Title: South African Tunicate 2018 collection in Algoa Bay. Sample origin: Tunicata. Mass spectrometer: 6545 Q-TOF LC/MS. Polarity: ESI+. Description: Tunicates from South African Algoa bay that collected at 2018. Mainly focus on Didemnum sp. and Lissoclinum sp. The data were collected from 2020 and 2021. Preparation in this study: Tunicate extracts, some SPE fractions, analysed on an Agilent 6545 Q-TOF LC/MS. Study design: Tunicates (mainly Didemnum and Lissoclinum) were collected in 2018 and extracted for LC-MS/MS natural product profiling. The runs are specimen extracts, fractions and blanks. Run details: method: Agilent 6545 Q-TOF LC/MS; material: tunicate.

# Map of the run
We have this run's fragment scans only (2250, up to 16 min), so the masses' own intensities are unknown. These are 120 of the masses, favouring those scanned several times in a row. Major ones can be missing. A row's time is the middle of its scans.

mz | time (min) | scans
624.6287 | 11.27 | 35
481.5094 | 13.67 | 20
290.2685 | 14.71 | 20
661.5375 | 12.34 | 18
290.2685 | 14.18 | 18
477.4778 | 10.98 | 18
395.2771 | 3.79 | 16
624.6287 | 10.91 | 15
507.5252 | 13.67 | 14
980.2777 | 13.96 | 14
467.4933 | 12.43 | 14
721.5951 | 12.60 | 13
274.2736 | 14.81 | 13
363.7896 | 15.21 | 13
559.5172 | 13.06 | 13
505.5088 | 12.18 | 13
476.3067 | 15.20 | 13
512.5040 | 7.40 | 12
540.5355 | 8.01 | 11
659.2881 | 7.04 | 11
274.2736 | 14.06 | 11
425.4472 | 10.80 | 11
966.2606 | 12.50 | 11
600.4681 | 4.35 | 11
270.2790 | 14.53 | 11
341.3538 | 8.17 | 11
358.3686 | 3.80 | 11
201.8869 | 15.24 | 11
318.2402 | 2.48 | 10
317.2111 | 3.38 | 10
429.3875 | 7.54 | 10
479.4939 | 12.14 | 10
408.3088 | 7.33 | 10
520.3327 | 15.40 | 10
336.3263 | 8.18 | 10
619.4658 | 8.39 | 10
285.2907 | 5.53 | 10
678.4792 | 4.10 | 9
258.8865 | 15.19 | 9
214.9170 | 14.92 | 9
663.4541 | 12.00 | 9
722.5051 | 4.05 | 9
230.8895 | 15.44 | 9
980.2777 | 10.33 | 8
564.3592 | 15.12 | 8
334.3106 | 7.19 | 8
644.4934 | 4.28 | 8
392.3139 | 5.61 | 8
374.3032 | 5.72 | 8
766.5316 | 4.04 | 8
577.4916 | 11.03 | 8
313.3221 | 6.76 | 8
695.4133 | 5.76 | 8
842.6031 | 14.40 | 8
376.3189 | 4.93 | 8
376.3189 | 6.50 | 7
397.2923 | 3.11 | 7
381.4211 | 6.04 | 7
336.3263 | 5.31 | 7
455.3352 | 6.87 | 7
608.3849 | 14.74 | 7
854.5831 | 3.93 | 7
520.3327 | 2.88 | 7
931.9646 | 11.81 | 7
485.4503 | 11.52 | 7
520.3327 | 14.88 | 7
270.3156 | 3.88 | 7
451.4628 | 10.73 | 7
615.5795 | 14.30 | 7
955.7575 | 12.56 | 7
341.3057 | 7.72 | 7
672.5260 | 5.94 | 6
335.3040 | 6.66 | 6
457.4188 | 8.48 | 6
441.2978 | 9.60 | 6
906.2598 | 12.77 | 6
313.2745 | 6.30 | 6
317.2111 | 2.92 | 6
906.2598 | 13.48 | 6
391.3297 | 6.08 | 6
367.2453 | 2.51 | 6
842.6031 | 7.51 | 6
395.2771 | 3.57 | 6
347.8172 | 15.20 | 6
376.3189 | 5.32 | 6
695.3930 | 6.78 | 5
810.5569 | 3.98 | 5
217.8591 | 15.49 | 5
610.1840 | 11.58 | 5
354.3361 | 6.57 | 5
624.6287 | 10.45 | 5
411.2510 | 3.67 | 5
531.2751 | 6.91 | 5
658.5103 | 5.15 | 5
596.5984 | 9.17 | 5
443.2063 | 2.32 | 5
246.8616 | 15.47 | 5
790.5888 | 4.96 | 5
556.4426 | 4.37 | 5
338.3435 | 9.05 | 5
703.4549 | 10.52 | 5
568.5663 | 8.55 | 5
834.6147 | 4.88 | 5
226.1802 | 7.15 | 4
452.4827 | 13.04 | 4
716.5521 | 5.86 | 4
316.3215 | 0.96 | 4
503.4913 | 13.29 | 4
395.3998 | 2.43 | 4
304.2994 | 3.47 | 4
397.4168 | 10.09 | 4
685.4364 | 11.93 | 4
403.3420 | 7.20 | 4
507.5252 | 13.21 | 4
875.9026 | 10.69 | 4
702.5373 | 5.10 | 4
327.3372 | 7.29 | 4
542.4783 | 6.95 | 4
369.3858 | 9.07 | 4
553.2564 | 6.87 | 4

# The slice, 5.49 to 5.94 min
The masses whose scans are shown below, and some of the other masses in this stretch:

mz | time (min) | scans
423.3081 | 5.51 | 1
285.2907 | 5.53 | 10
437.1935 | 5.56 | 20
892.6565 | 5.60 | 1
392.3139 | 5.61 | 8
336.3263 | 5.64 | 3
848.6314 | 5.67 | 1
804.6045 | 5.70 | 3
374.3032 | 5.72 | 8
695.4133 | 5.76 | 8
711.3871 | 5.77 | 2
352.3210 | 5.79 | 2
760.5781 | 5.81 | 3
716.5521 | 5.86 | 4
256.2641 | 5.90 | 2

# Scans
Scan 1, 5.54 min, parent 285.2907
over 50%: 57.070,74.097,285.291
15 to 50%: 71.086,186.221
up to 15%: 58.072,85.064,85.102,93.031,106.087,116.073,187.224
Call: Ion C17H37N2O+, likely [M+H]+ of C17H36N2O; structure open. (p = 0.99). Class: Organic carbonic acids and derivatives.
Chance of each structure for C17H36N2O [M+H]+: 19% 1-butyl-3-dodecylurea, CCCCCCCCCCCCNC(=O)NCCCC; 81% none of these

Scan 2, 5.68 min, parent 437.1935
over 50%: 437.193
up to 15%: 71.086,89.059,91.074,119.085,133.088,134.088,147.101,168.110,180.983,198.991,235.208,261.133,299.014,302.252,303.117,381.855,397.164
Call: Tentative composition C24H30NaO6+. A better scan would help confirm this.

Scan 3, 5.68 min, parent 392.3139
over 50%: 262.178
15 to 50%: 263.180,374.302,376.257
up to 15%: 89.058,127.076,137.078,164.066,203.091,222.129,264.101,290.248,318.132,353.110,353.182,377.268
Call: Fragments with one fitting formula: 127.076 C7H11O2+. Ranked ion formulas (unconfirmed): C19H42N3O5+, score 0.18.

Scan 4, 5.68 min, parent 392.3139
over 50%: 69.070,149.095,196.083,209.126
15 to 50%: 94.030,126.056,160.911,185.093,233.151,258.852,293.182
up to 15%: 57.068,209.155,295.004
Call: Fragments with one fitting formula: 126.056 C6H8NO2+, 69.070 C5H9+.

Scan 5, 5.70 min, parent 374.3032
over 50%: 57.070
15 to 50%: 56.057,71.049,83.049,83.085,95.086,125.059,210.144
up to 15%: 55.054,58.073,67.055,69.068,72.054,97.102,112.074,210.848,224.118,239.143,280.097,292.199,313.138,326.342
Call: Fragments with one fitting formula: 97.102 C7H13+, 95.086 C7H11+, 83.085 C6H11+, 67.055 C5H7+, 57.070 C4H9+.

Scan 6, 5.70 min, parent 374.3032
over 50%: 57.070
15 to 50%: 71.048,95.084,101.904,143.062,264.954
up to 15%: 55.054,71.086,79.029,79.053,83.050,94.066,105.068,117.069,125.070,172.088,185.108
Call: Fragments with one fitting formula: 117.069 C9H9+, 94.066 C6H8N+, 83.050 C5H7O+, 57.070 C4H9+, 55.054 C4H7+.

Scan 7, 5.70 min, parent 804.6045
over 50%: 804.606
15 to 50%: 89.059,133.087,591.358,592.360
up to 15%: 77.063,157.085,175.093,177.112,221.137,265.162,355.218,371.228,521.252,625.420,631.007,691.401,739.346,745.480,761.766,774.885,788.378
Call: Tentative composition C40H86NO14+. A better scan would help confirm this. (p = 0.67).
Chance of each structure for C40H82O14 [M+NH4]+: 35% CCCCCCCCCCCCCCOCCOCCOCCOCCOCCOCCOCCOCCOCCOCCOCCOCCOCCO; 65% none of these

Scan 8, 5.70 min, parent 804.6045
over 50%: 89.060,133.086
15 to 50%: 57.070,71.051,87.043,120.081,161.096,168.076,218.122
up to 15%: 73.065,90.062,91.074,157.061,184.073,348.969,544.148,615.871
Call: Tentative composition C40H86NO14+. A better scan would help confirm this. (p = 0.65).
Chance of each structure for C40H82O14 [M+NH4]+: 35% CCCCCCCCCCCCCCOCCOCCOCCOCCOCCOCCOCCOCCOCCOCCOCCOCCOCCO; 65% none of these

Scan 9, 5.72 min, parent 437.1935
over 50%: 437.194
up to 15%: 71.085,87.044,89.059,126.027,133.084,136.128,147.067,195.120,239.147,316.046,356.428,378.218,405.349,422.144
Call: Tentative composition C24H30NaO6+. A better scan would help confirm this.

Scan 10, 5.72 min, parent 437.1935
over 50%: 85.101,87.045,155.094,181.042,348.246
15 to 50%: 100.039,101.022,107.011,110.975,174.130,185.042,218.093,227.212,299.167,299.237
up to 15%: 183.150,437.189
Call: Tentative composition C24H30NaO6+. A better scan would help confirm this. Some main peaks are unassigned, so the spectrum may be mixed.

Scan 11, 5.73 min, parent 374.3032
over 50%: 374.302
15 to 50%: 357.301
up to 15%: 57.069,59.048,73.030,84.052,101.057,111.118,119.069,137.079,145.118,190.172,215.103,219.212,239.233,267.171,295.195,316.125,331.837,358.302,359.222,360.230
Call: The ion is C22H41NNaO2+. Another ion of the same compound would help confirm this.

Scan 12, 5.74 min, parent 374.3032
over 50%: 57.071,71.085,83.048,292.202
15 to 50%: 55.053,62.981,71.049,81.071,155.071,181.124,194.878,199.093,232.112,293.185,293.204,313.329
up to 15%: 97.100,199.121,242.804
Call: The ion is C22H41NNaO2+. Another ion of the same compound would help confirm this.

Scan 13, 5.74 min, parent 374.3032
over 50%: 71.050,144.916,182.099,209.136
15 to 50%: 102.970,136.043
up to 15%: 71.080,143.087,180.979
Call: Tentative composition C22H41NNaO2+. Another ion of the same compound would help confirm this. Some main peaks are unassigned, so the spectrum may be mixed.

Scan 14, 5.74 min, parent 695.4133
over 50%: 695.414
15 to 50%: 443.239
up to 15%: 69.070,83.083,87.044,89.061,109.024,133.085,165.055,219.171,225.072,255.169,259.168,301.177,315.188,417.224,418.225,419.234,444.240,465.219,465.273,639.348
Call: Ion C39H60NaO9+, likely [M+Na]+ of C39H60O9; structure open. (p = 0.87) Class: Benzene and substituted derivatives. A better scan would help confirm this.

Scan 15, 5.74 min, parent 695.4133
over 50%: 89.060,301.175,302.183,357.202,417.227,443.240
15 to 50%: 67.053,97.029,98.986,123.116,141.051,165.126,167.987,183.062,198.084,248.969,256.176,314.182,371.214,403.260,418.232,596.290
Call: The ion is C39H60NaO9+. A better scan would help confirm this.

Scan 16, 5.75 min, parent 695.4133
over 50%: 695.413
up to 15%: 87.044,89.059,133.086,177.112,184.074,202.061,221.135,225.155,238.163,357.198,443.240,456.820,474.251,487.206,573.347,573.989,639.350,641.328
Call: Losses from the precursor: C4H8 to 639.350. Fragments with one fitting formula: 89.059 C4H9O2+, 87.044 C4H7O2+.

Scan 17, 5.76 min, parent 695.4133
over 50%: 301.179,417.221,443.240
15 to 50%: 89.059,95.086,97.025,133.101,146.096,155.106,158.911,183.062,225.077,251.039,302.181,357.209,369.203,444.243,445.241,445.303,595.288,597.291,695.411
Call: Ion C39H60NaO9+, likely [M+Na]+ of C39H60O9; structure open. A better scan would help confirm this. (p = 0.87)

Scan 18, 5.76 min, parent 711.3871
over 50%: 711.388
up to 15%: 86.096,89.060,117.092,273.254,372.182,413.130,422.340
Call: Comes out with scan 14, and the two masses fit one molecule, C39H60O9, as [M+Na]+ there and [M+K]+ here. Without that clue: Fragments with one fitting formula: 117.092 C6H13O2+, 89.060 C4H9O2+, 86.096 C5H12N+.

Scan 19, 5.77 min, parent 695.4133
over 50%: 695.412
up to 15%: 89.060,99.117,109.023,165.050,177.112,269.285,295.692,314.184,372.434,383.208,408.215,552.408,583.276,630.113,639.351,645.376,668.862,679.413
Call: Losses from the precursor: C4H8 to 639.351. Ion C39H60NaO9+, likely [M+Na]+ of C39H60O9; structure open. (p = 0.88) Class: Benzene and substituted derivatives. A better scan would help confirm this.

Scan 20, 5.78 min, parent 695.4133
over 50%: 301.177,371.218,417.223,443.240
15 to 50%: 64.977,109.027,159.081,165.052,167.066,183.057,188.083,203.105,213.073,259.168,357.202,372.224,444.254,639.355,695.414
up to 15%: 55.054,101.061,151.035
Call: Tentative composition C39H60NaO9+. (p = 0.64).
Chance of each structure for C39H60O9 [M+Na]+: 20% CC(C)=CC(O)C1CCC(CC2CC(C)=CC3(CC(O)C4OC(CC(C)C5OC5CCC=CC(C)=CC=CCCO)C(O)CC4O3)O2)O1; 4% CC(C)=CC(O)C1CCC(CC2CC(C)=CC3(CC(O)C4OC(CC(C)C5OC5CCC=CC(C)=CC=CCCO)CC(O)C4O3)O2)O1; 76% none of these

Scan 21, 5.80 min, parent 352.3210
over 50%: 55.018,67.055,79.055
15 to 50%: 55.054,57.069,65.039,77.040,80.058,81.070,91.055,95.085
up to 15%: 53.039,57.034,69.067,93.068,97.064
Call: Tentative composition C22H42NO2+. (p = 0.83)

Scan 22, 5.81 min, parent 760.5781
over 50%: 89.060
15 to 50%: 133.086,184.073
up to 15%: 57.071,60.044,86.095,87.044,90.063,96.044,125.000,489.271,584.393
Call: Tentatively CCCCCCCCCCCCCCOCCOCCOCCOCCOCCOCCOCCOCCOCCOCCOCCOCCO or a related isomer (C38H78O13, [M+NH4]+). (p = 0.62) Class: Organooxygen compounds.

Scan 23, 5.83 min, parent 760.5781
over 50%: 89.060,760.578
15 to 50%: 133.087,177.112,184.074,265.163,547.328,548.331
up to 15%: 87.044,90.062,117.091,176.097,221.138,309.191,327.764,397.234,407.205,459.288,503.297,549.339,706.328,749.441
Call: Fragments with one fitting formula: 133.087 C6H13O3+, 89.060 C4H9O2+, 87.044 C4H7O2+.

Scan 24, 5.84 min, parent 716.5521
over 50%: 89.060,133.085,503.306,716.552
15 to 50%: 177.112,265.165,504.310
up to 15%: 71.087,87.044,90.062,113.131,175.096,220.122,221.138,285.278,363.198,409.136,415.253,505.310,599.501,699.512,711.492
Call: Ion C36H78NO12+, likely [M+NH4]+ of C36H74O12; structure open. (p = 0.71). Class: Organooxygen compounds.
Chance of each structure for C36H74O12 [M+NH4]+: 46% CCCCCCCCCCCCCCOCCOCCOCCOCCOCCOCCOCCOCCOCCOCCOCCO; 54% none of these

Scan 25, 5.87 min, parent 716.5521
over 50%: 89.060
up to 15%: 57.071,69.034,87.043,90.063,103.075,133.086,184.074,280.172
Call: Ion C36H78NO12+, likely [M+NH4]+ of C36H74O12; structure open. (p = 0.93). Class: Organooxygen compounds.
Chance of each structure for C36H74O12 [M+NH4]+: 50% CCCCCCCCCCCCCCOCCOCCOCCOCCOCCOCCOCCOCCOCCOCCOCCO; 50% none of these

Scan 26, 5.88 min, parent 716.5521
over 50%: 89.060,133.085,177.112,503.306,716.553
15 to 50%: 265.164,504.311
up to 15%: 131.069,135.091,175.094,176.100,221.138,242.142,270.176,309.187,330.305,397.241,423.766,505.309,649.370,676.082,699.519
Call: Tentative composition C36H78NO12+. (p = 0.55).
Chance of each structure for C36H74O12 [M+NH4]+: 23% CCCCCCCCCCCCCCOCCOCCOCCOCCOCCOCCOCCOCCOCCOCCOCCO; 77% none of these

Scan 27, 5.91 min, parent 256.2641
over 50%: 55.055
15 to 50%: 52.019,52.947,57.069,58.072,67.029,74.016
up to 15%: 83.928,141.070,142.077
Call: The ion is C16H34NO+. A better scan would help confirm this.

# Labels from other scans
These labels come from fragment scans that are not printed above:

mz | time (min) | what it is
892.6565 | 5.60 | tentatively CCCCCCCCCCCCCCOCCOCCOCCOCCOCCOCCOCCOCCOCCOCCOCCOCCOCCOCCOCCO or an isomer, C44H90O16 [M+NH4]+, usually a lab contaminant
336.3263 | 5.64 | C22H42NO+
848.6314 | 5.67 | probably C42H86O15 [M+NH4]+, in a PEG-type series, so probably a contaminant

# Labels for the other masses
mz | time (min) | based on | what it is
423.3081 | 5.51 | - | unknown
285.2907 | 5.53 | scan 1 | probably C17H36N2O [M+H]+
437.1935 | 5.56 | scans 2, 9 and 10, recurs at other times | tentatively C24H30NaO6+ (perhaps background, or a peak's tail)
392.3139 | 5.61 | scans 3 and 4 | unknown
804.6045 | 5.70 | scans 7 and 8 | tentatively C40H86NO14+, in a PEG-type series, so probably a contaminant
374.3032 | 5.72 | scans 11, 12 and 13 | probably C22H41NNaO2+
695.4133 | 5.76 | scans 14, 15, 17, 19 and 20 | probably C39H60O9 [M+Na]+
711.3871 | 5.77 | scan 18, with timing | probably [M+K]+ of the molecule that gives 695.4133 (C39H60O9)
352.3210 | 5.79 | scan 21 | tentatively C22H42NO2+
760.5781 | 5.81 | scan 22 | tentatively CCCCCCCCCCCCCCOCCOCCOCCOCCOCCOCCOCCOCCOCCOCCOCCOCCO or an isomer, C38H78O13 [M+NH4]+, usually a lab contaminant
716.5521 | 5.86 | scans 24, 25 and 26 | probably C36H74O12 [M+NH4]+, in a PEG-type series, so probably a contaminant
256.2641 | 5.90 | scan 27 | probably C16H34NO+

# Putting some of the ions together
- At 5.76 min, 2 masses probably come from one molecule, C39H60O9: 695.4133 [M+Na]+ and 711.3871 [M+K]+.